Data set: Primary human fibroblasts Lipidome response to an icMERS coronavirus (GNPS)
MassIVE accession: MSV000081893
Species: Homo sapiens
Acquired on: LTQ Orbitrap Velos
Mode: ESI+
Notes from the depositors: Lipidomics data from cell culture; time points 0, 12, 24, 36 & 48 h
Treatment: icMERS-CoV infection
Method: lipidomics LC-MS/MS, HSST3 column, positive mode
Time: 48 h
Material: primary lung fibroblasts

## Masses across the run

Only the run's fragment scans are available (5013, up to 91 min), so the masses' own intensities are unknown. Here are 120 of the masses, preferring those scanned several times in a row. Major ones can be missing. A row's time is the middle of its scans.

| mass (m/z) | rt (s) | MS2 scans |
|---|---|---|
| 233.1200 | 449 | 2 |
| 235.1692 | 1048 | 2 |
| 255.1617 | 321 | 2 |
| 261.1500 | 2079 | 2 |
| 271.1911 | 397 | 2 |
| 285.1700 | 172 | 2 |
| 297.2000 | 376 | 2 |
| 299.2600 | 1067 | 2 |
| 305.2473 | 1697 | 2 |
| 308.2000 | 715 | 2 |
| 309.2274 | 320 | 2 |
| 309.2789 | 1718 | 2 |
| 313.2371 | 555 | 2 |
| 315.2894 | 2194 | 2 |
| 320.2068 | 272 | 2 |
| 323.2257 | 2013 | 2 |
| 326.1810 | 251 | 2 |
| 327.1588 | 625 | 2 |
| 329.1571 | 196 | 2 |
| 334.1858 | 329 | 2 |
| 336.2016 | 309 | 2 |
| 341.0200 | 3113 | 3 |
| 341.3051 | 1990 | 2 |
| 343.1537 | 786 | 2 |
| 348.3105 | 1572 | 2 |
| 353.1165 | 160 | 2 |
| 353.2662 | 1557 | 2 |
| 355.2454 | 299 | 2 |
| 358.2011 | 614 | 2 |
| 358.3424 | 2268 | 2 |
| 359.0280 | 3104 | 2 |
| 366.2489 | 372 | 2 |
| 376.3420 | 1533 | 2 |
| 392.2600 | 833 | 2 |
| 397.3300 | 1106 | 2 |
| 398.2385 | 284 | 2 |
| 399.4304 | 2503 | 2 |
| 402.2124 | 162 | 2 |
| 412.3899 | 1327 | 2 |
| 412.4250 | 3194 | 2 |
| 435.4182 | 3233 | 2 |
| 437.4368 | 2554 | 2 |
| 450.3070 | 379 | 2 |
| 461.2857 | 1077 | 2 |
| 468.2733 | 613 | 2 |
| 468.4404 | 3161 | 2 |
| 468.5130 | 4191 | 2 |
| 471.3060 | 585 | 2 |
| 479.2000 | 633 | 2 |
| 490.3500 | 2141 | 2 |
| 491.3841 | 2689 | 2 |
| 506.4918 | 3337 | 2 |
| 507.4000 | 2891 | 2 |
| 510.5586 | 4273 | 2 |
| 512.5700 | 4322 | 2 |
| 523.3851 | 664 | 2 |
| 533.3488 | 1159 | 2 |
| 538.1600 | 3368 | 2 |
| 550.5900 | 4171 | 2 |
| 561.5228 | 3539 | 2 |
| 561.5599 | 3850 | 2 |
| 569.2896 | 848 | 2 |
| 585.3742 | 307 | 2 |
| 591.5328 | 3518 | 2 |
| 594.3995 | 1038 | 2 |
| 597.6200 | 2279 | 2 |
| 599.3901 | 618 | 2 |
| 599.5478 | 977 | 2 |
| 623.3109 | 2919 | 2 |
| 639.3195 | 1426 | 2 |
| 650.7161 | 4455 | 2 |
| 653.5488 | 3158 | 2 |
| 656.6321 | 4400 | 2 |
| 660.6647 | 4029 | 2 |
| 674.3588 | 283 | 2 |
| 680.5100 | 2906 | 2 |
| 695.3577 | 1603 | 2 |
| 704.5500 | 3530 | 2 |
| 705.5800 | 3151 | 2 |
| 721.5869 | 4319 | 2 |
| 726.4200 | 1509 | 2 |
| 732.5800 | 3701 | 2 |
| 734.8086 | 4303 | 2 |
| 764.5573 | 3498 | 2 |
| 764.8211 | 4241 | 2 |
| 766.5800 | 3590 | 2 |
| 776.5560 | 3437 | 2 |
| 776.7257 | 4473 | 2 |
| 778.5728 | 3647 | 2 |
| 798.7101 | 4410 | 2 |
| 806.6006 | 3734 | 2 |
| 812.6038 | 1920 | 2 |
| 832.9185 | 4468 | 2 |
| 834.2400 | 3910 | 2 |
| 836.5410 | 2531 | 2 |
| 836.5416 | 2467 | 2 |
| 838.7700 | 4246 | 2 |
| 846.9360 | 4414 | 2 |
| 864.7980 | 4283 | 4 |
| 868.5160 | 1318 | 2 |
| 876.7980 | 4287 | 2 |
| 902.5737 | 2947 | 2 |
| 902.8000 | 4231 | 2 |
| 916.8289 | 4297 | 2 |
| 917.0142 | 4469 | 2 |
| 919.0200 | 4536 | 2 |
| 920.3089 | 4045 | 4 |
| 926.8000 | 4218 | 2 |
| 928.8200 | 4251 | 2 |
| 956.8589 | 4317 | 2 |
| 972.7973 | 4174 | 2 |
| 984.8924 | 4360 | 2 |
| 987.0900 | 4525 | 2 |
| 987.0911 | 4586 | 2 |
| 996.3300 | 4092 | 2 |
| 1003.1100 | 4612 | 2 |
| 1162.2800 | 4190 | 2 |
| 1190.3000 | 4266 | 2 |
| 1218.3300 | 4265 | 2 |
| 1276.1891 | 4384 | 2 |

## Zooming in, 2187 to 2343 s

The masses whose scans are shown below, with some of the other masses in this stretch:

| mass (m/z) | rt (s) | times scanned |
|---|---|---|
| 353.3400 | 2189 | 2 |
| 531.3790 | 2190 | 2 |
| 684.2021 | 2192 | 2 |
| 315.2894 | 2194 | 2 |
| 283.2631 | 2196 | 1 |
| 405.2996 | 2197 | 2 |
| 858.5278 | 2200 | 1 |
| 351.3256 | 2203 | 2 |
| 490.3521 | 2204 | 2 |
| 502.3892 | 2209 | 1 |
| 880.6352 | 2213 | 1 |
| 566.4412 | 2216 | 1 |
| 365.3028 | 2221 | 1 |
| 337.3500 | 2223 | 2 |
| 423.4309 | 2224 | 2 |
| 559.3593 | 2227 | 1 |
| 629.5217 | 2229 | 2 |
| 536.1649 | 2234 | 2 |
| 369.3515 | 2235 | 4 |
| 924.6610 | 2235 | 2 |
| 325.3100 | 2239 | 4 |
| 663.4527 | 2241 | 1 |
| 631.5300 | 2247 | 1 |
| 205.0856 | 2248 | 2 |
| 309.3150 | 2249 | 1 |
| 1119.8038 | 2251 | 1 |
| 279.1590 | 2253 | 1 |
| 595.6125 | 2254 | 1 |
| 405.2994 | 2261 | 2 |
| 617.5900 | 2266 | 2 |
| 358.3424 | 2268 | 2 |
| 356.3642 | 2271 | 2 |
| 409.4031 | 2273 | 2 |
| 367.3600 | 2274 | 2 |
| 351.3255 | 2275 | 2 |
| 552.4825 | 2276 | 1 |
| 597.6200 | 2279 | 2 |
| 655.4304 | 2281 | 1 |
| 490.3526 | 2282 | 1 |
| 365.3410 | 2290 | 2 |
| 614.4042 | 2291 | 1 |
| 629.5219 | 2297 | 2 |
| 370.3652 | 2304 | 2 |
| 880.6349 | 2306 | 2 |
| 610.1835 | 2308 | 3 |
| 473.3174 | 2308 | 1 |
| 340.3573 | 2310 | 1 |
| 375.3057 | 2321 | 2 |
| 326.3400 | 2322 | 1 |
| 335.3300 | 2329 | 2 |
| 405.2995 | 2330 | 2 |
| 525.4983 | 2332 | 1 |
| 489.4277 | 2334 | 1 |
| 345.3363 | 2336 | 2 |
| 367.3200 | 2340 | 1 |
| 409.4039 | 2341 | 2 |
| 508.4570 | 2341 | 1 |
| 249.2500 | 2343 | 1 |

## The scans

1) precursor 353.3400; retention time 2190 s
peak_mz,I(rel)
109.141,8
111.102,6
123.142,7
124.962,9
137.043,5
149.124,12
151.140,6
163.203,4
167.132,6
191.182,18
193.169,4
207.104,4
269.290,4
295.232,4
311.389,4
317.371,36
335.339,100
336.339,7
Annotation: Ion formula C23H45O2+; adduct and structure open. A better scan would help confirm this. Some main peaks are unassigned, so the spectrum may be mixed.

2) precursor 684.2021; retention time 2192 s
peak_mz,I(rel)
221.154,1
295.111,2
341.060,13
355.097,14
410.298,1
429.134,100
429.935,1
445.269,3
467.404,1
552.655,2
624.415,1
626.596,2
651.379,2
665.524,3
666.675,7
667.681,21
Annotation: Reads as siloxane background ion. A better scan would help confirm this. Estimated probability 0.93.

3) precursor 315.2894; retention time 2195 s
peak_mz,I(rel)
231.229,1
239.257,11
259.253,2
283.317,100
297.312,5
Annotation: Ion formula C19H39O3+; adduct and structure open. A better scan would help confirm this. Some main peaks are unassigned, so the spectrum may be mixed.

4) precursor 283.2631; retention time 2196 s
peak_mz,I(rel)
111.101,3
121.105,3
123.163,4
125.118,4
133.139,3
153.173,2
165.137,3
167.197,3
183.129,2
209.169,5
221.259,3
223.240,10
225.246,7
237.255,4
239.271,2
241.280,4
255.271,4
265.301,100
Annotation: Ion formula probably C18H35O2+. Possibly formed in the source.

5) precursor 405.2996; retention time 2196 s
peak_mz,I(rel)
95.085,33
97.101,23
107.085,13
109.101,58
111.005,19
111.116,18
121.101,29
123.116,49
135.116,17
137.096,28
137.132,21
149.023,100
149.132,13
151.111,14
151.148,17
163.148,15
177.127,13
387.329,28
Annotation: Ion C25H41O4+, likely [M+H]+ of C25H40O4; structure open. Estimated probability 0.84.
Assigned peaks: 177.127 C12H17O+; 163.148 C12H19+; 151.148 C11H19+; 151.111 C10H15O+; 149.132 C11H17+; 149.023 C8H5O3+; 137.132 C10H17+; 137.096 C9H13O+; 135.116 C10H15+; 123.116 C9H15+; 121.101 C9H13+; 111.116 C8H15+; 109.101 C8H13+; 107.085 C8H11+; 97.101 C7H13+; 95.085 C7H11+

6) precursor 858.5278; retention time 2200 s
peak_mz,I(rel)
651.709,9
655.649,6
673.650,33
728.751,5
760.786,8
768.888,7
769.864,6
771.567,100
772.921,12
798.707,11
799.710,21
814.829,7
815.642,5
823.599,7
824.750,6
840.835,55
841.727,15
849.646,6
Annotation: Ion formula probably C46H78NNaO10P+. A better scan would help confirm this.

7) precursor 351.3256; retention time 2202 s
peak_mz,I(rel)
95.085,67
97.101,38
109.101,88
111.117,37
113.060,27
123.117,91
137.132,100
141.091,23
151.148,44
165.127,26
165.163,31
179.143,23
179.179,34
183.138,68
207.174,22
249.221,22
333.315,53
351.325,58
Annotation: Ion formula C23H43O2+; adduct and structure open. Estimated probability 0.98.
Assigned peaks: 351.325 C23H43O2+ (precursor); 333.315 C23H41O+ (loss of H2O); 249.221 C17H29O+; 207.174 C14H23O+; 183.138 C11H19O2+; 179.179 C13H23+; 179.143 C12H19O+; 165.163 C12H21+; 165.127 C11H17O+; 151.148 C11H19+; 141.091 C8H13O2+; 137.132 C10H17+; 123.117 C9H15+; 113.060 C6H9O2+; 111.117 C8H15+; 109.101 C8H13+; 97.101 C7H13+; 95.085 C7H11+

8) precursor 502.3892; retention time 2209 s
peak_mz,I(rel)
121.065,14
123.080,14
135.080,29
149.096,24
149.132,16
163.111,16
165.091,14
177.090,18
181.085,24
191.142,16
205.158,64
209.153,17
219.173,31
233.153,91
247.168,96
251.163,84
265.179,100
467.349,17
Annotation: Ranked ion formulas (unconfirmed): C31H52NO4+, score 0.62. If C31H52NO4+: assigned ions: 467.349 C31H47O3+, 265.179 C16H25O3+, 251.163 C15H23O3+, 247.168 C16H23O2+, 233.153 C15H21O2+, 219.173 C15H23O+, 209.153 C13H21O2+, 205.158 C14H21O+, 191.142 C13H19O+, 181.085 C10H13O3+, 177.090 C11H13O2+, 165.091 C10H13O2+, 163.111 C11H15O+, 149.132 C11H17+, 149.096 C10H13O+, 135.080 C9H11O+, 123.080 C8H11O+, 121.065 C8H9O+. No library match.

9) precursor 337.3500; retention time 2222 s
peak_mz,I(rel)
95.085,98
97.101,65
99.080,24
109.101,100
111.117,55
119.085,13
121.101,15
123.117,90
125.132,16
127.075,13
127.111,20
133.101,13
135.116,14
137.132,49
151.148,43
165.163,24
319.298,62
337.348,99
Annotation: Fragments with one fitting formula: 137.132 C10H17+, 135.116 C10H15+, 133.101 C10H13+, 125.132 C9H17+, 123.117 C9H15+, 121.101 C9H13+, 119.085 C9H11+, 111.117 C8H15+, 109.101 C8H13+, 97.101 C7H13+, 95.085 C7H11+. No formula scored well. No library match.

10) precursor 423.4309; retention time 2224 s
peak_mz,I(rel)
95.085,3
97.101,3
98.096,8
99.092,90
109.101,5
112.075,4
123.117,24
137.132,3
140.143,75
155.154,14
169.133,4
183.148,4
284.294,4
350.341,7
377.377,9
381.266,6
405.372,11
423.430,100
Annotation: Ion C27H55N2O+, likely [M+H]+ of C27H54N2O; structure open. Estimated probability 0.82.
Assigned peaks: 423.430 C27H55N2O+ (precursor); 377.377 C26H49O+ (loss of CH6N2); 350.341 C23H44NO+ (loss of C4H11N); 284.294 C18H38NO+; 183.148 C10H19N2O+; 169.133 C9H17N2O+; 155.154 C9H19N2+; 140.143 C9H18N+; 123.117 C9H15+; 112.075 C6H10NO+; 109.101 C8H13+; 99.092 C5H11N2+; 98.096 C6H12N+
Structure candidates for C27H54N2O [M+H]+, most likely first: N-(2,2,6,6-tetramethylpiperidin-4-yl)octadecanamide, CCCCCCCCCCCCCCCCCC(=O)NC1CC(C)(C)NC(C)(C)C1, p=0.38; not listed, p=0.62

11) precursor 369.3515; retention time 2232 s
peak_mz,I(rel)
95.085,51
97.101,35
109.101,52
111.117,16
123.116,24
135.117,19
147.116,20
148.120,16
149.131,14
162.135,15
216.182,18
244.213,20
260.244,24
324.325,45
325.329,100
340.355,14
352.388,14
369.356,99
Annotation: Fragments with one fitting formula: 135.117 C10H15+, 123.116 C9H15+, 111.117 C8H15+, 109.101 C8H13+, 97.101 C7H13+, 95.085 C7H11+. No formula scored well. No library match.

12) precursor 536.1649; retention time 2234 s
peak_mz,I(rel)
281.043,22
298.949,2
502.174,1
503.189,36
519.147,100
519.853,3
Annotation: Reads as siloxane background ion. A better scan would help confirm this. Estimated probability 0.93.

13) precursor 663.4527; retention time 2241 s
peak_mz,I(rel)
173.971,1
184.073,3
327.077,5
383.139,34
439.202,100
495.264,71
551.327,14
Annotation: Likely Tris(2,4-di-tert-butylphenyl)phosphate, CC(C)(C)c1ccc(OP(=O)(Oc2ccc(C(C)(C)C)cc2C(C)(C)C)Oc2ccc(C(C)(C)C)cc2C(C)(C)C)c(C(C)(C)C)c1 or a close isomer (C42H63O4P, [M+H]+). Estimated probability 0.83.
Assigned peaks: 551.327 C34H48O4P+; 495.264 C30H40O4P+; 439.202 C26H32O4P+; 383.139 C22H24O4P+; 327.077 C18H16O4P+
Structure candidates for C42H63O4P [M+H]+, most likely first: Tris(2,4-di-tert-butylphenyl)phosphate, CC(C)(C)c1ccc(OP(=O)(Oc2ccc(C(C)(C)C)cc2C(C)(C)C)Oc2ccc(C(C)(C)C)cc2C(C)(C)C)c(C(C)(C)C)c1, p=0.43; tris(3,5-ditert-butylphenyl) phosphate, CC(C)(C)c1cc(OP(=O)(Oc2cc(C(C)(C)C)cc(C(C)(C)C)c2)Oc2cc(C(C)(C)C)cc(C(C)(C)C)c2)cc(C(C)(C)C)c1, p=0.03; not listed, p=0.54

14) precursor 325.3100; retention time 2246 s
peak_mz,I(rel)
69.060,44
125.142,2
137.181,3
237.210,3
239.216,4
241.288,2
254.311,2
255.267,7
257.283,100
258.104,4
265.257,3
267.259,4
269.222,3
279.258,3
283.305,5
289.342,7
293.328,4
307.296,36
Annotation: Ion C21H41O2+, likely [M+H]+ of C21H40O2; structure open. Estimated probability 0.71.
Assigned peaks: 257.283 C17H37O+ (loss of C4H4O); 255.267 C17H35O+ (loss of C4H6O)

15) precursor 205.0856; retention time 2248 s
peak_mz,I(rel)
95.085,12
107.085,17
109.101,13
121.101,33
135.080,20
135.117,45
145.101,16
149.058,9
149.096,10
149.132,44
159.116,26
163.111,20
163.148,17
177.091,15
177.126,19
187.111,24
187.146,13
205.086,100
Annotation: Ion formula C12H13O3+; adduct and structure open.

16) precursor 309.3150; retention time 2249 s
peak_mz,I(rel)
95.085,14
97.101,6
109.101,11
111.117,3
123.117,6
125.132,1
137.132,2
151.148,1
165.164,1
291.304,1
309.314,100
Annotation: Tentatively the lipid FOH 21:2 (C21H40O, [M+H]+). Estimated probability 0.50.
Assigned peaks: 309.314 C21H41O+ (precursor); 291.304 C21H39+ (loss of H2O); 165.164 C12H21+; 151.148 C11H19+; 137.132 C10H17+; 123.117 C9H15+; 111.117 C8H15+; 109.101 C8H13+; 97.101 C7H13+; 95.085 C7H11+

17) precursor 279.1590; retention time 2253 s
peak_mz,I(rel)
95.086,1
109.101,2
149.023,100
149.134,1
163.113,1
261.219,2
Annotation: [M+H]+ of C16H22O4; a weak lead is Dibutyl phthalate, CCCCOC(=O)c1ccccc1C(=O)OCCCC or something close to it. Estimated probability 0.52.
Assigned peaks: 149.023 C8H5O3+

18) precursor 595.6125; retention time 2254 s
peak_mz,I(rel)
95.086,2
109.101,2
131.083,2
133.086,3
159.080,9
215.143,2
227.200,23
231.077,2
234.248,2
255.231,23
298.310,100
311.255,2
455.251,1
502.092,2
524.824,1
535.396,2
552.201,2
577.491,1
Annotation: Ion formula C38H79N2O2+; adduct and structure open. Estimated probability 0.98.
Assigned peaks: 298.310 C19H40NO+; 255.231 C16H31O2+; 227.200 C14H27O2+

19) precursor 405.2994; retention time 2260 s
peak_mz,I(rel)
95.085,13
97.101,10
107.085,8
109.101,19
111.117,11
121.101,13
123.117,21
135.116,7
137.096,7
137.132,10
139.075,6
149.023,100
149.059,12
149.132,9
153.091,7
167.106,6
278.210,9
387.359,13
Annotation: Ranked ion formulas (unconfirmed): C25H41O4+, score 0.53. If C25H41O4+: fragment formulas: 167.106 C10H15O2+, 153.091 C9H13O2+, 149.132 C11H17+, 149.059 C9H9O2+, 149.023 C8H5O3+, 139.075 C8H11O2+, 137.132 C10H17+, 137.096 C9H13O+, 135.116 C10H15+, 123.117 C9H15+, 121.101 C9H13+, 111.117 C8H15+, 109.101 C8H13+, 107.085 C8H11+, 97.101 C7H13+, 95.085 C7H11+. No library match.

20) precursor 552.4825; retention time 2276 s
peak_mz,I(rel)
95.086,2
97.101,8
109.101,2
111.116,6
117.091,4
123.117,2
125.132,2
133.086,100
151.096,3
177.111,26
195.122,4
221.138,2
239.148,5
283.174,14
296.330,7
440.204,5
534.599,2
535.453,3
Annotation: [M+NH4]+ of C30H62O7; a weak lead is CCCCCCCCCCCCCCCCCCOCCOCCOCCOCCOCCOCCO or something close to it. Estimated probability 0.53. Likely class: Organooxygen compounds.
Assigned peaks: 296.330 C20H42N+; 283.174 C12H27O7+; 239.148 C10H23O6+; 195.122 C8H19O5+; 111.116 C8H15+; 97.101 C7H13+
Structure candidates for C30H62O7 [M+NH4]+, most likely first: CCCCCCCCCCCCCCCCCCOCCOCCOCCOCCOCCOCCO, p=0.34; not listed, p=0.66

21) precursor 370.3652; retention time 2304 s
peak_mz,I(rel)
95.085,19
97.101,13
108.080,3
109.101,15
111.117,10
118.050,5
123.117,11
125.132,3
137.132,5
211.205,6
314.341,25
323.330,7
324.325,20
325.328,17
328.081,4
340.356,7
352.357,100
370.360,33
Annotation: Level 4: C23H47NO2 | [M+H]+.
Assigned peaks: 352.357 C23H46NO+ (loss of H2O); 340.356 C22H46NO+ (loss of CH2O); 324.325 C21H42NO+ (loss of C2H6O); 323.330 C22H43O+ (loss of CH5NO); 314.341 C20H44NO+ (loss of C3H4O); 211.205 C14H27O+; 137.132 C10H17+; 123.117 C9H15+; 111.117 C8H15+; 109.101 C8H13+; 97.101 C7H13+; 95.085 C7H11+

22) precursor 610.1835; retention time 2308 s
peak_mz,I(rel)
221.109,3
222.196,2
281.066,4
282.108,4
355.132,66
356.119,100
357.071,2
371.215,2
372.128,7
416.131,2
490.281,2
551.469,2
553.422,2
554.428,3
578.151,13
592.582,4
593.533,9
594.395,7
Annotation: Reads as siloxane background ion. A better scan would help confirm this. Estimated probability 0.93.

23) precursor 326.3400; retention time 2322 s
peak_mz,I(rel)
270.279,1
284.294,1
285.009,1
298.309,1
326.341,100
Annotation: Ion formula C21H44NO+; adduct and structure open. Estimated probability 0.95.
Assigned peaks: 326.341 C21H44NO+ (precursor); 298.309 C19H40NO+ (loss of C2H4); 284.294 C18H38NO+ (loss of C3H6); 270.279 C17H36NO+ (loss of C4H8)

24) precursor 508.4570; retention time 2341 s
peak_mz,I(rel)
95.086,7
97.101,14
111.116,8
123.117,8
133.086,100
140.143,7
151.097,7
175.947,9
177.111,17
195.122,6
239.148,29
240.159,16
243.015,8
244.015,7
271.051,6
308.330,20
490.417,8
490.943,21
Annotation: Fragments with one fitting formula: 140.143 C9H18N+, 123.117 C9H15+, 111.116 C8H15+, 97.101 C7H13+, 95.086 C7H11+. Ranked ion formulas (unconfirmed): C32H59N3Na+, score 0.10. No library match.

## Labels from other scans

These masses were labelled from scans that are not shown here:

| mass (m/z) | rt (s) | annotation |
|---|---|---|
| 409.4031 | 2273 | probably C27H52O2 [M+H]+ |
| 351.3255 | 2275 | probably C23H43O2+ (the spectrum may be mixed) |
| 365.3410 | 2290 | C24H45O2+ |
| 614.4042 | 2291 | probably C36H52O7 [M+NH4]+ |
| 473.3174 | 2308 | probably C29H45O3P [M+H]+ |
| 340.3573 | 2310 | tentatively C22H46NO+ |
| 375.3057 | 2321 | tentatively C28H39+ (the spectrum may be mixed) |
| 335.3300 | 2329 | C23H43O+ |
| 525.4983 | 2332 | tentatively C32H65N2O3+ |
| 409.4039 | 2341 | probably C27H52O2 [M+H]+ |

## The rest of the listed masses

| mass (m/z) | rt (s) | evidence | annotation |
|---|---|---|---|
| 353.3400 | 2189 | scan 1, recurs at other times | probably C23H45O2+ (the spectrum may be mixed) (perhaps background, or a peak's tail) |
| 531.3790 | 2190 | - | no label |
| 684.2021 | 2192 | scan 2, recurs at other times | probably a siloxane background ion (perhaps background, or a peak's tail) |
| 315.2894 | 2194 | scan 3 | probably C19H39O3+ (the spectrum may be mixed) |
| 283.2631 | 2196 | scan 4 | tentatively C18H35O2+ |
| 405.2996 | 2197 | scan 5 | probably C25H40O4 [M+H]+ |
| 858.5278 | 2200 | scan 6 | tentatively C46H78NNaO10P+ |
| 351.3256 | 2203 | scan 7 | C23H43O2+ |
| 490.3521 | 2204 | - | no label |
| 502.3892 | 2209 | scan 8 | no label |
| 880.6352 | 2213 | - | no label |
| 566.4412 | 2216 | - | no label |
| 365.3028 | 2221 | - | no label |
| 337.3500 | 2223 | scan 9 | no label |
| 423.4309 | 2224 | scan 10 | probably C27H54N2O [M+H]+ |
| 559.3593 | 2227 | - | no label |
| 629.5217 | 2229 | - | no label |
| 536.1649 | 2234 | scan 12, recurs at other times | probably a siloxane background ion (perhaps background, or a peak's tail) |
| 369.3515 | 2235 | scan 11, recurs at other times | no label (perhaps background, or a peak's tail) |
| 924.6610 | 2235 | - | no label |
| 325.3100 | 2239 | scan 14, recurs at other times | probably C21H40O2 [M+H]+ (perhaps background, or a peak's tail) |
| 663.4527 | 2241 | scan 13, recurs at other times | likely Tris(2,4-di-tert-butylphenyl)phosphate or an isomer, C42H63O4P [M+H]+, usually a lab contaminant (perhaps background, or a peak's tail) |
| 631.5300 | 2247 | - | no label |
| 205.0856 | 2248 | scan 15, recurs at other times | probably C12H13O3+ (perhaps background, or a peak's tail) |
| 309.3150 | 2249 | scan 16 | tentatively FOH 21:2, C21H40O [M+H]+ |
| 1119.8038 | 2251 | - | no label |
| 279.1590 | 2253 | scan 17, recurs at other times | tentatively Dibutyl phthalate or an isomer, C16H22O4 [M+H]+, usually a lab contaminant (perhaps background, or a peak's tail) |
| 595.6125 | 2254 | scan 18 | C38H79N2O2+ |
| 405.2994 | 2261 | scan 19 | no label |
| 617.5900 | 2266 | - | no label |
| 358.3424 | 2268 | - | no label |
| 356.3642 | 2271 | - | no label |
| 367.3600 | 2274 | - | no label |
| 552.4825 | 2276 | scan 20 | tentatively CCCCCCCCCCCCCCCCCCOCCOCCOCCOCCOCCOCCO or an isomer, C30H62O7 [M+NH4]+, usually a lab contaminant |
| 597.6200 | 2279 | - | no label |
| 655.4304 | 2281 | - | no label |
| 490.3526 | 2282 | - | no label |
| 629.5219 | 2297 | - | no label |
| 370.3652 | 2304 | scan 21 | probably C23H47NO2 [M+H]+ |
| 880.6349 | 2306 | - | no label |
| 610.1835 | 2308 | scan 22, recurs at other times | probably a siloxane background ion (perhaps background, or a peak's tail) |
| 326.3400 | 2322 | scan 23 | C21H44NO+ |
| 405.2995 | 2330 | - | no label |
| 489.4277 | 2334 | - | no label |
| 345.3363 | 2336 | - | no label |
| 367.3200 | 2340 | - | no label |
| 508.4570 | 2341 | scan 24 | no label |
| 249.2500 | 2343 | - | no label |